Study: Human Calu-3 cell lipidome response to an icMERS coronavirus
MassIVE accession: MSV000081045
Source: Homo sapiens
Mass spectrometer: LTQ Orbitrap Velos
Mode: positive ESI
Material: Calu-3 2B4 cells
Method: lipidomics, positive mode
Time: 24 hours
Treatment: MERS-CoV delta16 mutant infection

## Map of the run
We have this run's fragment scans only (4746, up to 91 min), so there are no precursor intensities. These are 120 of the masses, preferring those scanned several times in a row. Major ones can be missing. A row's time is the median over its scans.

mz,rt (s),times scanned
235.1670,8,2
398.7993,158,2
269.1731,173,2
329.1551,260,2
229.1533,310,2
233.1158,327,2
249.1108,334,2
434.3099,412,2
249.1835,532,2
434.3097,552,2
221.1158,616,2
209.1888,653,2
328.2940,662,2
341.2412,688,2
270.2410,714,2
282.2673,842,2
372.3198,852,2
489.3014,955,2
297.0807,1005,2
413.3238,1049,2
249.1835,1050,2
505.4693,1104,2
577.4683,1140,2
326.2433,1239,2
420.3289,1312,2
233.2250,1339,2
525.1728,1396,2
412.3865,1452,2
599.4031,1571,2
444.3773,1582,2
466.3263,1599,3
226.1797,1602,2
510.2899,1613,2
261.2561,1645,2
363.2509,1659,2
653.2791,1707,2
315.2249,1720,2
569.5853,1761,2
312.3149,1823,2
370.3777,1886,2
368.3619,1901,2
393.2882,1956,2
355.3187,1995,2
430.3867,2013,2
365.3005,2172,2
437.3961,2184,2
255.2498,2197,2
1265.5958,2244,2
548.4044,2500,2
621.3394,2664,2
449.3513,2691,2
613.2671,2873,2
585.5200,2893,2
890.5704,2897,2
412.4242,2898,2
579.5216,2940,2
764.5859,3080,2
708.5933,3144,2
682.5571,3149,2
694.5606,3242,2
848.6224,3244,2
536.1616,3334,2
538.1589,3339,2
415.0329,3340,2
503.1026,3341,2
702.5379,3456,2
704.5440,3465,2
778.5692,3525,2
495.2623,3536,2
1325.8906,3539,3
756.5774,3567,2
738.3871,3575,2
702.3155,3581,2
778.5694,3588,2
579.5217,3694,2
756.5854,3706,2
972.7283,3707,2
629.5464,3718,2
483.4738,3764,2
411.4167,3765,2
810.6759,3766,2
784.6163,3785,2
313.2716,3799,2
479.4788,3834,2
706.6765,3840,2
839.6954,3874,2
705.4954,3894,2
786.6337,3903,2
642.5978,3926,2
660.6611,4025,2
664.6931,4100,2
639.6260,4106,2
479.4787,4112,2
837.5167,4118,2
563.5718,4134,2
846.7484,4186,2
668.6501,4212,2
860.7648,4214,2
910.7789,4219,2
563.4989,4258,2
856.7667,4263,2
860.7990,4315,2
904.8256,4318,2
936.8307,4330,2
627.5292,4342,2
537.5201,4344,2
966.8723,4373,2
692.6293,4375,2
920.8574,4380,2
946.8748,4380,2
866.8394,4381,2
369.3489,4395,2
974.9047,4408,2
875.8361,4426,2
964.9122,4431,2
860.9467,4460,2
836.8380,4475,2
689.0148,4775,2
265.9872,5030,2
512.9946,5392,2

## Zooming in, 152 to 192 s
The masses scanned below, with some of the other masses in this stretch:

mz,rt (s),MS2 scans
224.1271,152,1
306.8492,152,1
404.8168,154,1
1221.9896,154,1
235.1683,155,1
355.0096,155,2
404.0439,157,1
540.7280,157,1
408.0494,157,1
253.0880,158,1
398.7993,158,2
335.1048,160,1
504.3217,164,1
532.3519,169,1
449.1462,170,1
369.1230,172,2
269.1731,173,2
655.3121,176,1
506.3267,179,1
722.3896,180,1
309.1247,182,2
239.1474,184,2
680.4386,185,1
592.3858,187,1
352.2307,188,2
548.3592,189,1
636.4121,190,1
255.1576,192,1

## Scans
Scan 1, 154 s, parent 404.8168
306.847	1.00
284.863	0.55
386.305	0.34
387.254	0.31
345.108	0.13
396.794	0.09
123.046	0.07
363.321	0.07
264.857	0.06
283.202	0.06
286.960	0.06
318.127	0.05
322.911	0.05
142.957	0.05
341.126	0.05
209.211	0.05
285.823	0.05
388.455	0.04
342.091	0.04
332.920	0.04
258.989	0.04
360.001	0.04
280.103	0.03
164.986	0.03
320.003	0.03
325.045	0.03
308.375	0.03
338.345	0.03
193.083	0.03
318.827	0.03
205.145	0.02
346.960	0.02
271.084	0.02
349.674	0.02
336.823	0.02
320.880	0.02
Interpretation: Likely inorganic or metal-containing ion. This scan alone may not settle the call.

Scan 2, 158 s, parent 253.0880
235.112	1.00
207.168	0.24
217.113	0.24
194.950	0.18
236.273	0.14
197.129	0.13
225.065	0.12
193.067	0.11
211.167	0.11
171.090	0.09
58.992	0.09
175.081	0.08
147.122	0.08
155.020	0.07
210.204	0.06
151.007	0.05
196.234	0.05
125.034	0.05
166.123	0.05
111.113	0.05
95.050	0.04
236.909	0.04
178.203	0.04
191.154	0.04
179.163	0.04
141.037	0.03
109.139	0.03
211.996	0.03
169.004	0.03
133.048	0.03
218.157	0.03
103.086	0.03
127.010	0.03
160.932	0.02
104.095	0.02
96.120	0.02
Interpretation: Mass differences fit HCl to 217.113. No formula scored well. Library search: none.

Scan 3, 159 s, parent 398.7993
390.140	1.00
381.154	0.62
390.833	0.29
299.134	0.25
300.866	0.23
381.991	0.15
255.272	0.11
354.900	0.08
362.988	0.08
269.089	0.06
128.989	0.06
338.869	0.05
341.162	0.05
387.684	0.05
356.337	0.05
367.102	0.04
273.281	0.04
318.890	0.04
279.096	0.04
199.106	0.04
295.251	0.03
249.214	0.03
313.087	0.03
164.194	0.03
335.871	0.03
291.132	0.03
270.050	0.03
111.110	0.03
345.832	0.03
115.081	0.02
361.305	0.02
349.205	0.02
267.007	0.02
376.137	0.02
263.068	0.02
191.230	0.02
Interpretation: Likely inorganic or metal-containing ion. This scan alone may not settle the call.

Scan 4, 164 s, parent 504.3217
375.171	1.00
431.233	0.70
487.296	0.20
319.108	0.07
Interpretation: Ion formula probably C29H47NO4P+.
Chance of each structure for C29H43O4P [M+NH4]+: CC(C)(C)c1cc2c(c(C(C)(C)C)c1)OP(=O)(O)Oc1c(cc(C(C)(C)C)cc1C(C)(C)C)C2 (47%) | other (53%)
Annotated peaks: m/z 487.296 C29H44O4P+ loss of NH3 | m/z 431.233 C25H36O4P+ loss of C4H11N | m/z 375.171 C21H28O4P+ loss of C8H19N | m/z 319.108 C17H20O4P+ loss of C12H27N

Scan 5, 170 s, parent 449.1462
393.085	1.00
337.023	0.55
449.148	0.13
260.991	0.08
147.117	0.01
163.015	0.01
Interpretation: Ion formula probably C19H31O8P2+. This scan alone may not settle the call.
Chance of each structure for C19H30O8P2 [M+H]+: CC(C)(C)c1ccc(OP2(=O)OCC3(COP(=O)(O)OC3)CO2)c(C(C)(C)C)c1 (32%) | other (68%)
Annotated peaks: m/z 449.148 precursor | m/z 393.085 C15H23O8P2+ loss of C4H8 | m/z 337.023 C11H15O8P2+ loss of C8H16 | m/z 260.991 C5H11O8P2+ loss of C14H20

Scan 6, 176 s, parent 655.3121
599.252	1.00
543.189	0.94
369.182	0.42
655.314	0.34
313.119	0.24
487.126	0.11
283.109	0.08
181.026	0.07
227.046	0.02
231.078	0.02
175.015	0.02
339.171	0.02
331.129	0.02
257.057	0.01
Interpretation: Mass differences fit C4H8 to 599.252. Candidate ion formulas, none certain: C40H44N2NaO5+, score 0.19. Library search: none.

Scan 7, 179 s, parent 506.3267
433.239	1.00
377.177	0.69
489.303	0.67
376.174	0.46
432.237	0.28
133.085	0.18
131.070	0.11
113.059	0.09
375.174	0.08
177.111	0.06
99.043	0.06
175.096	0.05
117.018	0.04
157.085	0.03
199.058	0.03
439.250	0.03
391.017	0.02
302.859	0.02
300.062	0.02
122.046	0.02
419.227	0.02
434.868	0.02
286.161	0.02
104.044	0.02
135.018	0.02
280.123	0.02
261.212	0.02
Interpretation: Mass differences fit NH3 to 489.303. Small ions: 131.070 C6H11O3+. No formula scored well. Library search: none.

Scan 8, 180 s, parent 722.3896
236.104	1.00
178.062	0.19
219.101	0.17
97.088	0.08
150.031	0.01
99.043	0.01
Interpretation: Candidate ion formulas, none certain: C34H60NO15+, score 0.53. The first would be C34H56O15 as [M+NH4]+. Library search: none.

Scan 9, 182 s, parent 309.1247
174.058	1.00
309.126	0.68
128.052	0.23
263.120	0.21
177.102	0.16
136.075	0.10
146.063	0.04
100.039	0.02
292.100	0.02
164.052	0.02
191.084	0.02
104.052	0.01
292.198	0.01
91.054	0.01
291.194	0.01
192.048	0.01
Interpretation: [M+H]+ of C15H20N2O3S, probably benzylpenilloic acid, CC1(C)SC(CNC(=O)Cc2ccccc2)NC1C(=O)O. Class: Carboxylic acids and derivatives.
Chance of each structure for C15H20N2O3S [M+H]+: benzylpenilloic acid, CC1(C)SC(CNC(=O)Cc2ccccc2)NC1C(=O)O (78%) | other (22%)
Annotated peaks: m/z 309.126 precursor | m/z 263.120 C14H19N2OS+ loss of CH2O2 | m/z 177.102 C10H13N2O+ loss of C5H8O2S | m/z 174.058 C7H12NO2S+ (*CC1NC(C(=O)O)C(C)(C)S1) | m/z 136.075 C8H10NO+ (*NC(=O)Cc1ccccc1) | m/z 128.052 C6H10NS+ loss of C9H11NO3

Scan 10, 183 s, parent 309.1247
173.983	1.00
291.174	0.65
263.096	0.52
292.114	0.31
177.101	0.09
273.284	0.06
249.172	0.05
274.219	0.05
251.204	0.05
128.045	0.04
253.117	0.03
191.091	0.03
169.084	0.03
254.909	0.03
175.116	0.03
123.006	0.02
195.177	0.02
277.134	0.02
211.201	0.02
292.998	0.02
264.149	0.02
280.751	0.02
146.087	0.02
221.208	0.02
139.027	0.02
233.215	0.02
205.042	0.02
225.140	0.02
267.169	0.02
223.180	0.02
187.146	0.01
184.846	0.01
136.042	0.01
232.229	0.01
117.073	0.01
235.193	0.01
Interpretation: Composition C15H21N2O3S+; not identified further. This scan alone may not settle the call. Some main peaks are unassigned, so the spectrum may be mixed.

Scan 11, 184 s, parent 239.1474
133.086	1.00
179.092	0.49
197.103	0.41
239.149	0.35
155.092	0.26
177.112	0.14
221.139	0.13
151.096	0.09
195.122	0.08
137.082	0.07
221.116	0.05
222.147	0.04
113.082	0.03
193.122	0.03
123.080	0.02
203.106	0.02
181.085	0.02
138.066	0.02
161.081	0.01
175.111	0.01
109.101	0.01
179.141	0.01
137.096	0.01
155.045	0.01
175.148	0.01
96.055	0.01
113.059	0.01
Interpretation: Composition C10H23O6+; not identified further. This scan alone may not settle the call.

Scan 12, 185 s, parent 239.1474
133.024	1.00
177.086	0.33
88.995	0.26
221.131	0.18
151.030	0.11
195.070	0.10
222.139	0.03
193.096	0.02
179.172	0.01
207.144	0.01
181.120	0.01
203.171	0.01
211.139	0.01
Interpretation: Composition C10H23O6+; not identified further. This scan alone may not settle the call. Some main peaks are unassigned, so the spectrum may be mixed.

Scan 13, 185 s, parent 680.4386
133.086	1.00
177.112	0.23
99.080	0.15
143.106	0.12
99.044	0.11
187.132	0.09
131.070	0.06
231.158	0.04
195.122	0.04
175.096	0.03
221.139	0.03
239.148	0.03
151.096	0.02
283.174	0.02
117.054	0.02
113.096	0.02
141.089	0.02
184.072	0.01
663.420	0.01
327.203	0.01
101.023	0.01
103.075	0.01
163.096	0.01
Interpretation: Ion formula probably C30H66NO15+.
Annotated peaks: m/z 187.132 C10H19O3+ | m/z 177.112 C8H17O4+ | m/z 143.106 C8H15O2+ | m/z 133.086 C6H13O3+ | m/z 131.070 C6H11O3+ | m/z 99.080 C6H11O+ | m/z 99.044 C5H7O2+

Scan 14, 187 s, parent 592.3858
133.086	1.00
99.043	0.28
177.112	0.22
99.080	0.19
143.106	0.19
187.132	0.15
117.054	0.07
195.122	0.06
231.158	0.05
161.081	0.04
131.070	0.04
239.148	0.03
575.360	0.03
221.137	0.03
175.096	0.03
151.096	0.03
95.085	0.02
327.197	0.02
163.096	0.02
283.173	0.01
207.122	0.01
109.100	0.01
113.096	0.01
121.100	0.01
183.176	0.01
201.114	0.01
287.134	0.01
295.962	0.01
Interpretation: Ion formula probably C26H58NO13+.
Annotated peaks: m/z 231.158 C12H23O4+ | m/z 195.122 C8H19O5+ | m/z 187.132 C10H19O3+ | m/z 177.112 C8H17O4+ | m/z 143.106 C8H15O2+ | m/z 133.086 C6H13O3+ | m/z 117.054 C5H9O3+ | m/z 99.080 C6H11O+ | m/z 99.043 C5H7O2+

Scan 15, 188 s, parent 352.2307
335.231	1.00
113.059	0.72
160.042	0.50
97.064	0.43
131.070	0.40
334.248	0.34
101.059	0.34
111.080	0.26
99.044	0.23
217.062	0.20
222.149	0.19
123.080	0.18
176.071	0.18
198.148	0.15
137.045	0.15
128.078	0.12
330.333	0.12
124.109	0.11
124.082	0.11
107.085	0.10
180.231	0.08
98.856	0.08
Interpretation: Ion C16H34NO7+, likely [M+NH4]+ of C16H30O7; structure open.
Annotated peaks: m/z 222.149 C13H20NO2+ | m/z 176.071 C10H10NO2+ | m/z 131.070 C6H11O3+ | m/z 123.080 C8H11O+ | m/z 113.059 C6H9O2+ | m/z 111.080 C7H11O+ | m/z 107.085 C8H11+ | m/z 101.059 C5H9O2+ | m/z 99.044 C5H7O2+ | m/z 97.064 C6H9O+

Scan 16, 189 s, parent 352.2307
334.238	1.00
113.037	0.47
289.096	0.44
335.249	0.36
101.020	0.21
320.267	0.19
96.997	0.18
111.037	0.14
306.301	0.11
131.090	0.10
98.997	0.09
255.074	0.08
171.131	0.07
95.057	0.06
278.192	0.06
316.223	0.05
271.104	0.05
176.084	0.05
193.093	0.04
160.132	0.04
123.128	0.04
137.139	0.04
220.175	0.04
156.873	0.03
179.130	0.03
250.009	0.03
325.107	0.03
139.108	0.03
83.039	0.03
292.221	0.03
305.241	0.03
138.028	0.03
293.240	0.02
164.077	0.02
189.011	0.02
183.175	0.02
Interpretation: Ion formula probably C16H34NO7+. This scan alone may not settle the call. Some main peaks are unassigned, so the spectrum may be mixed.

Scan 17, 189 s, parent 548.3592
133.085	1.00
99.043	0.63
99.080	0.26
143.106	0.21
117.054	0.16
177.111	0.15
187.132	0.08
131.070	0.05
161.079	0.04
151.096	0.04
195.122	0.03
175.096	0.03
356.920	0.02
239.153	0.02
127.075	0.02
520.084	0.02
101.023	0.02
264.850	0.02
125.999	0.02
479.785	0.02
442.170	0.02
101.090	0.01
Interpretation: Ion C24H54NO12+, likely [M+NH4]+ of C24H50O12; structure open. Class: Organooxygen compounds.
Annotated peaks: m/z 187.132 C10H19O3+ | m/z 177.111 C8H17O4+ | m/z 143.106 C8H15O2+ | m/z 133.085 C6H13O3+ | m/z 131.070 C6H11O3+ | m/z 117.054 C5H9O3+ | m/z 99.080 C6H11O+ | m/z 99.043 C5H7O2+

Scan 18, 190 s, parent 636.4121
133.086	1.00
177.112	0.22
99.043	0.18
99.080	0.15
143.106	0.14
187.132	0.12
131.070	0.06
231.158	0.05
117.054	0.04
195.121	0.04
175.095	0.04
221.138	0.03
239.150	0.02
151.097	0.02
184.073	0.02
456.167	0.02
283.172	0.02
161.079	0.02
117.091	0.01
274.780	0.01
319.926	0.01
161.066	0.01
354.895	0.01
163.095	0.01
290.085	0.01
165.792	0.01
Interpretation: Ion formula probably C28H62NO14+.
Chance of each structure for C28H58O14 [M+NH4]+: OCCOCCOCCOCCOCCOCCOCCCCOCCOCCOCCOCCOCCOCCO (in silico) (8%) | OCCOCCOCCOCCOCCOCCCCOCCOCCOCCOCCOCCOCCOCCO (in silico) (3%) | other (89%)
Annotated peaks: m/z 231.158 C12H23O4+ | m/z 187.132 C10H19O3+ | m/z 177.112 C8H17O4+ | m/z 143.106 C8H15O2+ | m/z 133.086 C6H13O3+ | m/z 131.070 C6H11O3+ | m/z 117.054 C5H9O3+ | m/z 99.080 C6H11O+ | m/z 99.043 C5H7O2+

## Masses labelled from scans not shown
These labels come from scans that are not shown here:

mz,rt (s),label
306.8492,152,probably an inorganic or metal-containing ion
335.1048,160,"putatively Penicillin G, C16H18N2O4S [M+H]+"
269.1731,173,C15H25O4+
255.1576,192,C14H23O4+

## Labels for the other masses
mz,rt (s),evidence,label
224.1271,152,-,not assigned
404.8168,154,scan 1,probably an inorganic or metal-containing ion
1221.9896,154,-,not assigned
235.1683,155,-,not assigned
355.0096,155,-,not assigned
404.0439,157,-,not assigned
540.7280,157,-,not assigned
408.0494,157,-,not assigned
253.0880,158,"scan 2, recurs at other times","not assigned (perhaps background, or a peak's tail)"
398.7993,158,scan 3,probably an inorganic or metal-containing ion
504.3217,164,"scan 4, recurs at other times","tentatively C29H47NO4P+ (perhaps background, or a peak's tail)"
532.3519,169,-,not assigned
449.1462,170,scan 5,tentatively C19H31O8P2+
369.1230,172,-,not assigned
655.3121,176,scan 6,not assigned
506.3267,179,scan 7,not assigned
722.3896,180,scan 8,not assigned
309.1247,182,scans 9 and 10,"likely benzylpenilloic acid, C15H20N2O3S [M+H]+"
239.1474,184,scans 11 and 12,probably C10H23O6+
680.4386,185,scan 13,"tentatively C30H66NO15+, in a PEG-type series, so probably a contaminant"
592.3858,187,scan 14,"tentatively C26H58NO13+, in a PEG-type series, so probably a contaminant"
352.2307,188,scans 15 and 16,probably C16H30O7 [M+NH4]+
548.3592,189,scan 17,"probably C24H50O12 [M+NH4]+, in a PEG-type series, so probably a contaminant"
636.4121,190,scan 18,"tentatively C28H62NO14+, in a PEG-type series, so probably a contaminant"